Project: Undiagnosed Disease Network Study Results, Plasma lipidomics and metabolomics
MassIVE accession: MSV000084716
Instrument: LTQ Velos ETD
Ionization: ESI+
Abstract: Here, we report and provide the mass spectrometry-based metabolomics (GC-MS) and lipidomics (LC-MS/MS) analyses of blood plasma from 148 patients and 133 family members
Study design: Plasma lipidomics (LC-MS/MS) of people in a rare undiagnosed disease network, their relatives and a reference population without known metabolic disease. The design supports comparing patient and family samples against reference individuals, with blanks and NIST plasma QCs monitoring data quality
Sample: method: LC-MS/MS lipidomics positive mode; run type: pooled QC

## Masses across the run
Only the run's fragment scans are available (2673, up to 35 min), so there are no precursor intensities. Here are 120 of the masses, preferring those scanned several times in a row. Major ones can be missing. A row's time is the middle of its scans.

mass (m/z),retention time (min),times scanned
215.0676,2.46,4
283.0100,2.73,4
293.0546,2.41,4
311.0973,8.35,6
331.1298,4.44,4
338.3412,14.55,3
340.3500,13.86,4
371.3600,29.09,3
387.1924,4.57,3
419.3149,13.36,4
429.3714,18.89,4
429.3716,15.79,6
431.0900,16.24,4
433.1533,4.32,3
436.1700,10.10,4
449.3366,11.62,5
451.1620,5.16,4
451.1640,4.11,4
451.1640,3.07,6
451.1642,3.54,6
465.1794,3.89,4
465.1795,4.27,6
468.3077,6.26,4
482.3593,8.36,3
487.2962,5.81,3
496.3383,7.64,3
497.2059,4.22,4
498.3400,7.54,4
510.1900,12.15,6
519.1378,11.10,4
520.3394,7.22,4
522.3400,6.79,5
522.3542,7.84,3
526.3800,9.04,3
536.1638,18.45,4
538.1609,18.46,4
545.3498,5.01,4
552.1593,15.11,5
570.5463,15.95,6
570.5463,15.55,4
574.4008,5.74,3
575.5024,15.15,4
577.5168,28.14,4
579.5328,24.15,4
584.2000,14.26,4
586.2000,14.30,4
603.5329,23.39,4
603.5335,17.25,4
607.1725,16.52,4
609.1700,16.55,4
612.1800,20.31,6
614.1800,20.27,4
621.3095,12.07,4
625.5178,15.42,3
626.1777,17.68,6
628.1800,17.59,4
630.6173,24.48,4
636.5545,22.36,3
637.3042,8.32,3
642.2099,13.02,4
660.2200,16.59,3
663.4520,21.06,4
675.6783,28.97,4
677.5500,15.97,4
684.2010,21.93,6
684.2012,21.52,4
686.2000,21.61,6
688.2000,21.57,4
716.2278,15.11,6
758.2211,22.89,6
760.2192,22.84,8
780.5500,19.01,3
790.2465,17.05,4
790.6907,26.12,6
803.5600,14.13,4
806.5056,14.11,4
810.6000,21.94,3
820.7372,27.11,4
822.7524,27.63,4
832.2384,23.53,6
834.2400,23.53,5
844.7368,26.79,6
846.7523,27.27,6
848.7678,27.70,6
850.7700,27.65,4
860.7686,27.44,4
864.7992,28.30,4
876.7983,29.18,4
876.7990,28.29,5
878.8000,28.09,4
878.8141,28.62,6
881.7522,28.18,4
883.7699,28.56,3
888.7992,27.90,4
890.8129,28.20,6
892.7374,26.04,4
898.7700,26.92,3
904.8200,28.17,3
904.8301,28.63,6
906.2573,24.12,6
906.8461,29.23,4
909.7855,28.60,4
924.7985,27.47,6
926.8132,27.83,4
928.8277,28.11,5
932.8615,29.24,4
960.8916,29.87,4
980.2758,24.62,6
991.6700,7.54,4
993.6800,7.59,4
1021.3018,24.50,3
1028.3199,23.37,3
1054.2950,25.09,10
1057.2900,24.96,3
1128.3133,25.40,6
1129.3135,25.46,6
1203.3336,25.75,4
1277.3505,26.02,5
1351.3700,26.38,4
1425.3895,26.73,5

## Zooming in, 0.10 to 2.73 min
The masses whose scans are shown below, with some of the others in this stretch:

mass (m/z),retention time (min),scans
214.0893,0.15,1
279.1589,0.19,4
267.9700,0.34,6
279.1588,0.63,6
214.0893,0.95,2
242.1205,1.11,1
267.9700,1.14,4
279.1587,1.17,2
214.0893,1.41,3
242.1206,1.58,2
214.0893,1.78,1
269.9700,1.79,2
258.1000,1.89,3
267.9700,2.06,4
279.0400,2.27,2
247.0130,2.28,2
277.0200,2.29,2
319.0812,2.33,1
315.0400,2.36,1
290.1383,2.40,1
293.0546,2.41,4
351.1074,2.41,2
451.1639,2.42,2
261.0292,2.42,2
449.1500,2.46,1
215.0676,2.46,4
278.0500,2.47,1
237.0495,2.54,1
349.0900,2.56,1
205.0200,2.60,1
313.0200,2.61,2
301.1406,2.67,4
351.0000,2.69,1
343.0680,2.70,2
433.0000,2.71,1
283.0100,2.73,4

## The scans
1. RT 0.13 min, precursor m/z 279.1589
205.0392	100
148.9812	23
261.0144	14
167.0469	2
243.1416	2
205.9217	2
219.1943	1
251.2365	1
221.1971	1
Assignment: Best ion formula, uncertain: C16H23O4+. A better scan would help confirm this. Much of the strong signal is not assigned to this ion.

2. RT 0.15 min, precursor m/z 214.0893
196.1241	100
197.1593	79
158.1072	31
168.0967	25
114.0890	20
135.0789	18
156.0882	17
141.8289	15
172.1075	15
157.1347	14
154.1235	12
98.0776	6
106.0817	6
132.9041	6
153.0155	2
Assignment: Best ion formula, uncertain: C10H16NO2S+. A better scan would help confirm this. Much of the strong signal is not assigned to this ion.

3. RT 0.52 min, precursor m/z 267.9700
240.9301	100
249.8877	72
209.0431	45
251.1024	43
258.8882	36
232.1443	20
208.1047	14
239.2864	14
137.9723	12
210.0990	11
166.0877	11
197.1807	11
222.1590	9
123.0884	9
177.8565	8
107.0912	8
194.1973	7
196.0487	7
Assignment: Reads as inorganic or metal-containing ion. A better scan would help confirm this.

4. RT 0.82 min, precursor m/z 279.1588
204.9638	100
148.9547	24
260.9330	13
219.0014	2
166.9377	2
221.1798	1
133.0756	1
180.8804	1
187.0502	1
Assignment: Ion formula C16H23O4+; adduct and structure open. A better scan would help confirm this. Much of the strong signal is not assigned to this ion.

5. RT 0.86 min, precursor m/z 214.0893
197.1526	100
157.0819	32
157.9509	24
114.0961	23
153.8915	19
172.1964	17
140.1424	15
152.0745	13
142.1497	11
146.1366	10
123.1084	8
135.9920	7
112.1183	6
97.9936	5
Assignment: Best ion formula, uncertain: C10H16NO2S+. A better scan would help confirm this. Much of the strong signal is not assigned to this ion.

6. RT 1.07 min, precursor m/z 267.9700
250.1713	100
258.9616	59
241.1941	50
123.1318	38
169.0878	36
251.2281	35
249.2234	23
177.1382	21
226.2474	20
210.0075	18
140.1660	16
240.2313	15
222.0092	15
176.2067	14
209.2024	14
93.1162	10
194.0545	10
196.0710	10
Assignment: Reads as inorganic or metal-containing ion. A better scan would help confirm this.

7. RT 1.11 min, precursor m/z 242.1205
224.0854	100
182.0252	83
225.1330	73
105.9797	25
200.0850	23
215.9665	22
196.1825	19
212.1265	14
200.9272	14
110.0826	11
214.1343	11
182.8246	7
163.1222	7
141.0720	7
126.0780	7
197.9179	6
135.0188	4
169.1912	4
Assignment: Best ion formula, uncertain: C12H20NO2S+. A better scan would help confirm this. Much of the strong signal is not assigned to this ion.

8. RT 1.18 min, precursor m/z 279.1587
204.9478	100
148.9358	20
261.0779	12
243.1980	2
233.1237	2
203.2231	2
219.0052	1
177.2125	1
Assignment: Ion formula C16H23O4+; adduct and structure open. A better scan would help confirm this. Much of the strong signal is not assigned to this ion.

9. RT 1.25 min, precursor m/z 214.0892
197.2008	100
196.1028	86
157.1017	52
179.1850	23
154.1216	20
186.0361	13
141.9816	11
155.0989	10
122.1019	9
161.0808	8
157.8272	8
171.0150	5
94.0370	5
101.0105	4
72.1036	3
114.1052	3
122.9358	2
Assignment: Best ion formula, uncertain: C10H16NO2S+. A better scan would help confirm this. Much of the strong signal is not assigned to this ion.

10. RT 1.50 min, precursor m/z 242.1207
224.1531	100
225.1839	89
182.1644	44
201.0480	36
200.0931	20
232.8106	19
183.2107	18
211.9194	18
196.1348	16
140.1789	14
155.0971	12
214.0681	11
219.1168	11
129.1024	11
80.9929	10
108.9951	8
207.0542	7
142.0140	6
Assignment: Best ion formula, uncertain: C12H20NO2S+. A better scan would help confirm this. Much of the strong signal is not assigned to this ion.

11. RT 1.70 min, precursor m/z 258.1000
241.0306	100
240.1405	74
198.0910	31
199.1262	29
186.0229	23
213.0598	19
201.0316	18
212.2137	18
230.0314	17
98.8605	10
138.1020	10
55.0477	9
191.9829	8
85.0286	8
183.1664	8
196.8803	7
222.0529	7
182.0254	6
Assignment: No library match. No formula scored well. Small ions: 138.1020 C7H12N3+, 85.0286 C4H5O2+.

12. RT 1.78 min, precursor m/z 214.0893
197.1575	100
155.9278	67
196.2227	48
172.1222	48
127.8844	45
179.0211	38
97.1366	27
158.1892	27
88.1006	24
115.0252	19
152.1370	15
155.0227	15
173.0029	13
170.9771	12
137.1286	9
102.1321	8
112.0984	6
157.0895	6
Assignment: Best ion formula, uncertain: C10H16NO2S+. A better scan would help confirm this. Much of the strong signal is not assigned to this ion.

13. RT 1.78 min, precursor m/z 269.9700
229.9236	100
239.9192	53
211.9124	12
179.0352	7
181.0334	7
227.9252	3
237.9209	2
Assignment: Reads as inorganic or metal-containing ion.

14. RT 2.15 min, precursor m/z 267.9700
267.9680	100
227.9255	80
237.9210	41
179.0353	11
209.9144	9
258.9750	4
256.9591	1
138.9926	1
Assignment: Reads as inorganic or metal-containing ion.

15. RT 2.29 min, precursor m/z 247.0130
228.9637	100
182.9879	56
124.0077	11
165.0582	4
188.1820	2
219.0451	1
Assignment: Ion formula C5H13O7P2+; adduct and structure open. A better scan would help confirm this. Much of the strong signal is not assigned to this ion.

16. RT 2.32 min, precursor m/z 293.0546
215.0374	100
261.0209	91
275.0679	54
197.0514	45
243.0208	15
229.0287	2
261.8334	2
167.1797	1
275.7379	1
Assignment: Reads as inorganic or metal-containing ion. A better scan would help confirm this.

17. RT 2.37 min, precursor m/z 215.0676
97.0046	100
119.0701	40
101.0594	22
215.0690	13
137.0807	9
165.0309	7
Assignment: Best ion formula, uncertain: C6H16O6P+. Class: Organic phosphonic acids and derivatives.
Assigned peaks: 97.0046 CH6O3P+; 101.0594 C5H9O2+; 119.0701 C5H11O3+ loss of CH5O3P; 165.0309 C5H10O4P+; 215.0690 C6H16O6P+ (precursor)

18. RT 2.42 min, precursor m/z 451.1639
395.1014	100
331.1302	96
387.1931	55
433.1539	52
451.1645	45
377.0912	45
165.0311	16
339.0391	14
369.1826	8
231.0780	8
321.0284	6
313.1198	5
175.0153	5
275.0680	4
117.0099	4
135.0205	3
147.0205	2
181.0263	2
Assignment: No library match. Formula candidates: C19H33O8P2+, score 0.57; C24H29NaO5P+, score 0.09. The first would be C19H32O8P2 as [M+H]+. If C19H33O8P2+: assigned ions: 433.1539 C19H31O7P2+, 395.1014 C15H25O8P2+, 377.0912 C15H23O7P2+, 369.1826 C19H30O5P+, 339.0391 C11H17O8P2+, 321.0284 C11H15O7P2+, 313.1198 C15H22O5P+, 231.0780 C10H16O4P+, 175.0153 C6H8O4P+, 165.0311 C5H10O4P+. Mass differences fit H2O to 433.1539, C4H8 to 395.1014.

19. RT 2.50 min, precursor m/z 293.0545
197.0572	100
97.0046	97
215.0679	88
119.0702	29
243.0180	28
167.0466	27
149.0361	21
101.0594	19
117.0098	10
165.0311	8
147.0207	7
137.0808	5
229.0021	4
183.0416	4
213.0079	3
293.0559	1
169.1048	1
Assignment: Reads as inorganic or metal-containing ion. A better scan would help confirm this.

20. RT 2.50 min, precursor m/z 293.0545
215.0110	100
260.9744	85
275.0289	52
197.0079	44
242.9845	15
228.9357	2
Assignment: Reads as inorganic or metal-containing ion. A better scan would help confirm this.

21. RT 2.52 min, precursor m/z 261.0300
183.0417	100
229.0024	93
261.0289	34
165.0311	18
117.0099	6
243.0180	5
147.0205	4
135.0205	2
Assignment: Reads as metal adduct ion.

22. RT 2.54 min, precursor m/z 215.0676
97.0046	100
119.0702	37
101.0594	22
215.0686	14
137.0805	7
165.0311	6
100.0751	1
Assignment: Best ion formula, uncertain: C6H16O6P+. Class: Organic phosphonic acids and derivatives.
Assigned peaks: 97.0046 CH6O3P+; 101.0594 C5H9O2+; 119.0702 C5H11O3+ loss of CH5O3P; 165.0311 C5H10O4P+; 215.0686 C6H16O6P+ (precursor)

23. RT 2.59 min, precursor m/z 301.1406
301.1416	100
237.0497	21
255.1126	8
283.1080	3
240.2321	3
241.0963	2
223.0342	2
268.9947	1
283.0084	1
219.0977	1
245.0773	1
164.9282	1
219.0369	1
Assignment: Ion formula C16H22NaO4+; adduct and structure open. Another ion of the same compound would help confirm this.

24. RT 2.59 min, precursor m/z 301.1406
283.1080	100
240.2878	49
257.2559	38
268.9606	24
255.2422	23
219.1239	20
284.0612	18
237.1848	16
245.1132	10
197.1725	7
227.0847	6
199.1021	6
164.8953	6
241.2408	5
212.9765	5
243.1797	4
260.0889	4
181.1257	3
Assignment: Best ion formula, uncertain: C16H22NaO4+. A better scan would help confirm this. Much of the strong signal is not assigned to this ion.

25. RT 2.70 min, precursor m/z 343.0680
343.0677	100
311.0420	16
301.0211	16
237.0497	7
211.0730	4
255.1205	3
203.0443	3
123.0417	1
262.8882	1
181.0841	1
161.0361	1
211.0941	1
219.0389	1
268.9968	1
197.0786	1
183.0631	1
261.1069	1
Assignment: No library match. No formula scored well. Mass differences fit CH4O to 311.0420, C3H6 to 301.0211.

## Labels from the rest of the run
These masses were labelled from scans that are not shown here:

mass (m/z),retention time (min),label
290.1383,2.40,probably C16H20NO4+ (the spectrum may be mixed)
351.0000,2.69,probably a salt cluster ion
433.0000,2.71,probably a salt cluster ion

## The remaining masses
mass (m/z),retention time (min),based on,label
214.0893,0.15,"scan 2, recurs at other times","tentatively C10H16NO2S+ (the spectrum may be mixed) (perhaps background, or a peak's tail)"
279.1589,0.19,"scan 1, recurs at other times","tentatively C16H23O4+ (the spectrum may be mixed) (perhaps background, or a peak's tail)"
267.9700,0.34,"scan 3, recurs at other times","probably an inorganic or metal-containing ion (perhaps background, or a peak's tail)"
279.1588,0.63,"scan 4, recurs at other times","probably C16H23O4+ (the spectrum may be mixed) (perhaps background, or a peak's tail)"
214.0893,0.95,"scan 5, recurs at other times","tentatively C10H16NO2S+ (the spectrum may be mixed) (perhaps background, or a peak's tail)"
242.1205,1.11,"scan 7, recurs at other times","tentatively C12H20NO2S+ (the spectrum may be mixed) (perhaps background, or a peak's tail)"
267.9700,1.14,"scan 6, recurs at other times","probably an inorganic or metal-containing ion (perhaps background, or a peak's tail)"
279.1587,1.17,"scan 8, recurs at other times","probably C16H23O4+ (the spectrum may be mixed) (perhaps background, or a peak's tail)"
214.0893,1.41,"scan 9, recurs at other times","tentatively C10H16NO2S+ (the spectrum may be mixed) (perhaps background, or a peak's tail)"
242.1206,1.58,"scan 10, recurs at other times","tentatively C12H20NO2S+ (the spectrum may be mixed) (perhaps background, or a peak's tail)"
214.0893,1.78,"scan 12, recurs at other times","tentatively C10H16NO2S+ (the spectrum may be mixed) (perhaps background, or a peak's tail)"
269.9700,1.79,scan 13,probably an inorganic or metal-containing ion
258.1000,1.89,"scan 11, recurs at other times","unassigned (perhaps background, or a peak's tail)"
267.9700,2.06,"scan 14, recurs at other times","probably an inorganic or metal-containing ion (perhaps background, or a peak's tail)"
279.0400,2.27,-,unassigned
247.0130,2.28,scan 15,probably C5H13O7P2+ (the spectrum may be mixed)
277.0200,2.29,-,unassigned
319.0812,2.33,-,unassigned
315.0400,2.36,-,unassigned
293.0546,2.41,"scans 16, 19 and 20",probably an inorganic or metal-containing ion
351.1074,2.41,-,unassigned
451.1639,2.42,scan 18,unassigned
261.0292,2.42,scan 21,probably a metal adduct ion
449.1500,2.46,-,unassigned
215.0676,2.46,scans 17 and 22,tentatively C6H16O6P+
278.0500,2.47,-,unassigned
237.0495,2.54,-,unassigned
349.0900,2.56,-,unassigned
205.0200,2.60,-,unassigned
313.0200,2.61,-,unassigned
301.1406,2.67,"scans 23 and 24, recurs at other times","probably C16H22NaO4+ (perhaps background, or a peak's tail)"
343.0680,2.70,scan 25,unassigned
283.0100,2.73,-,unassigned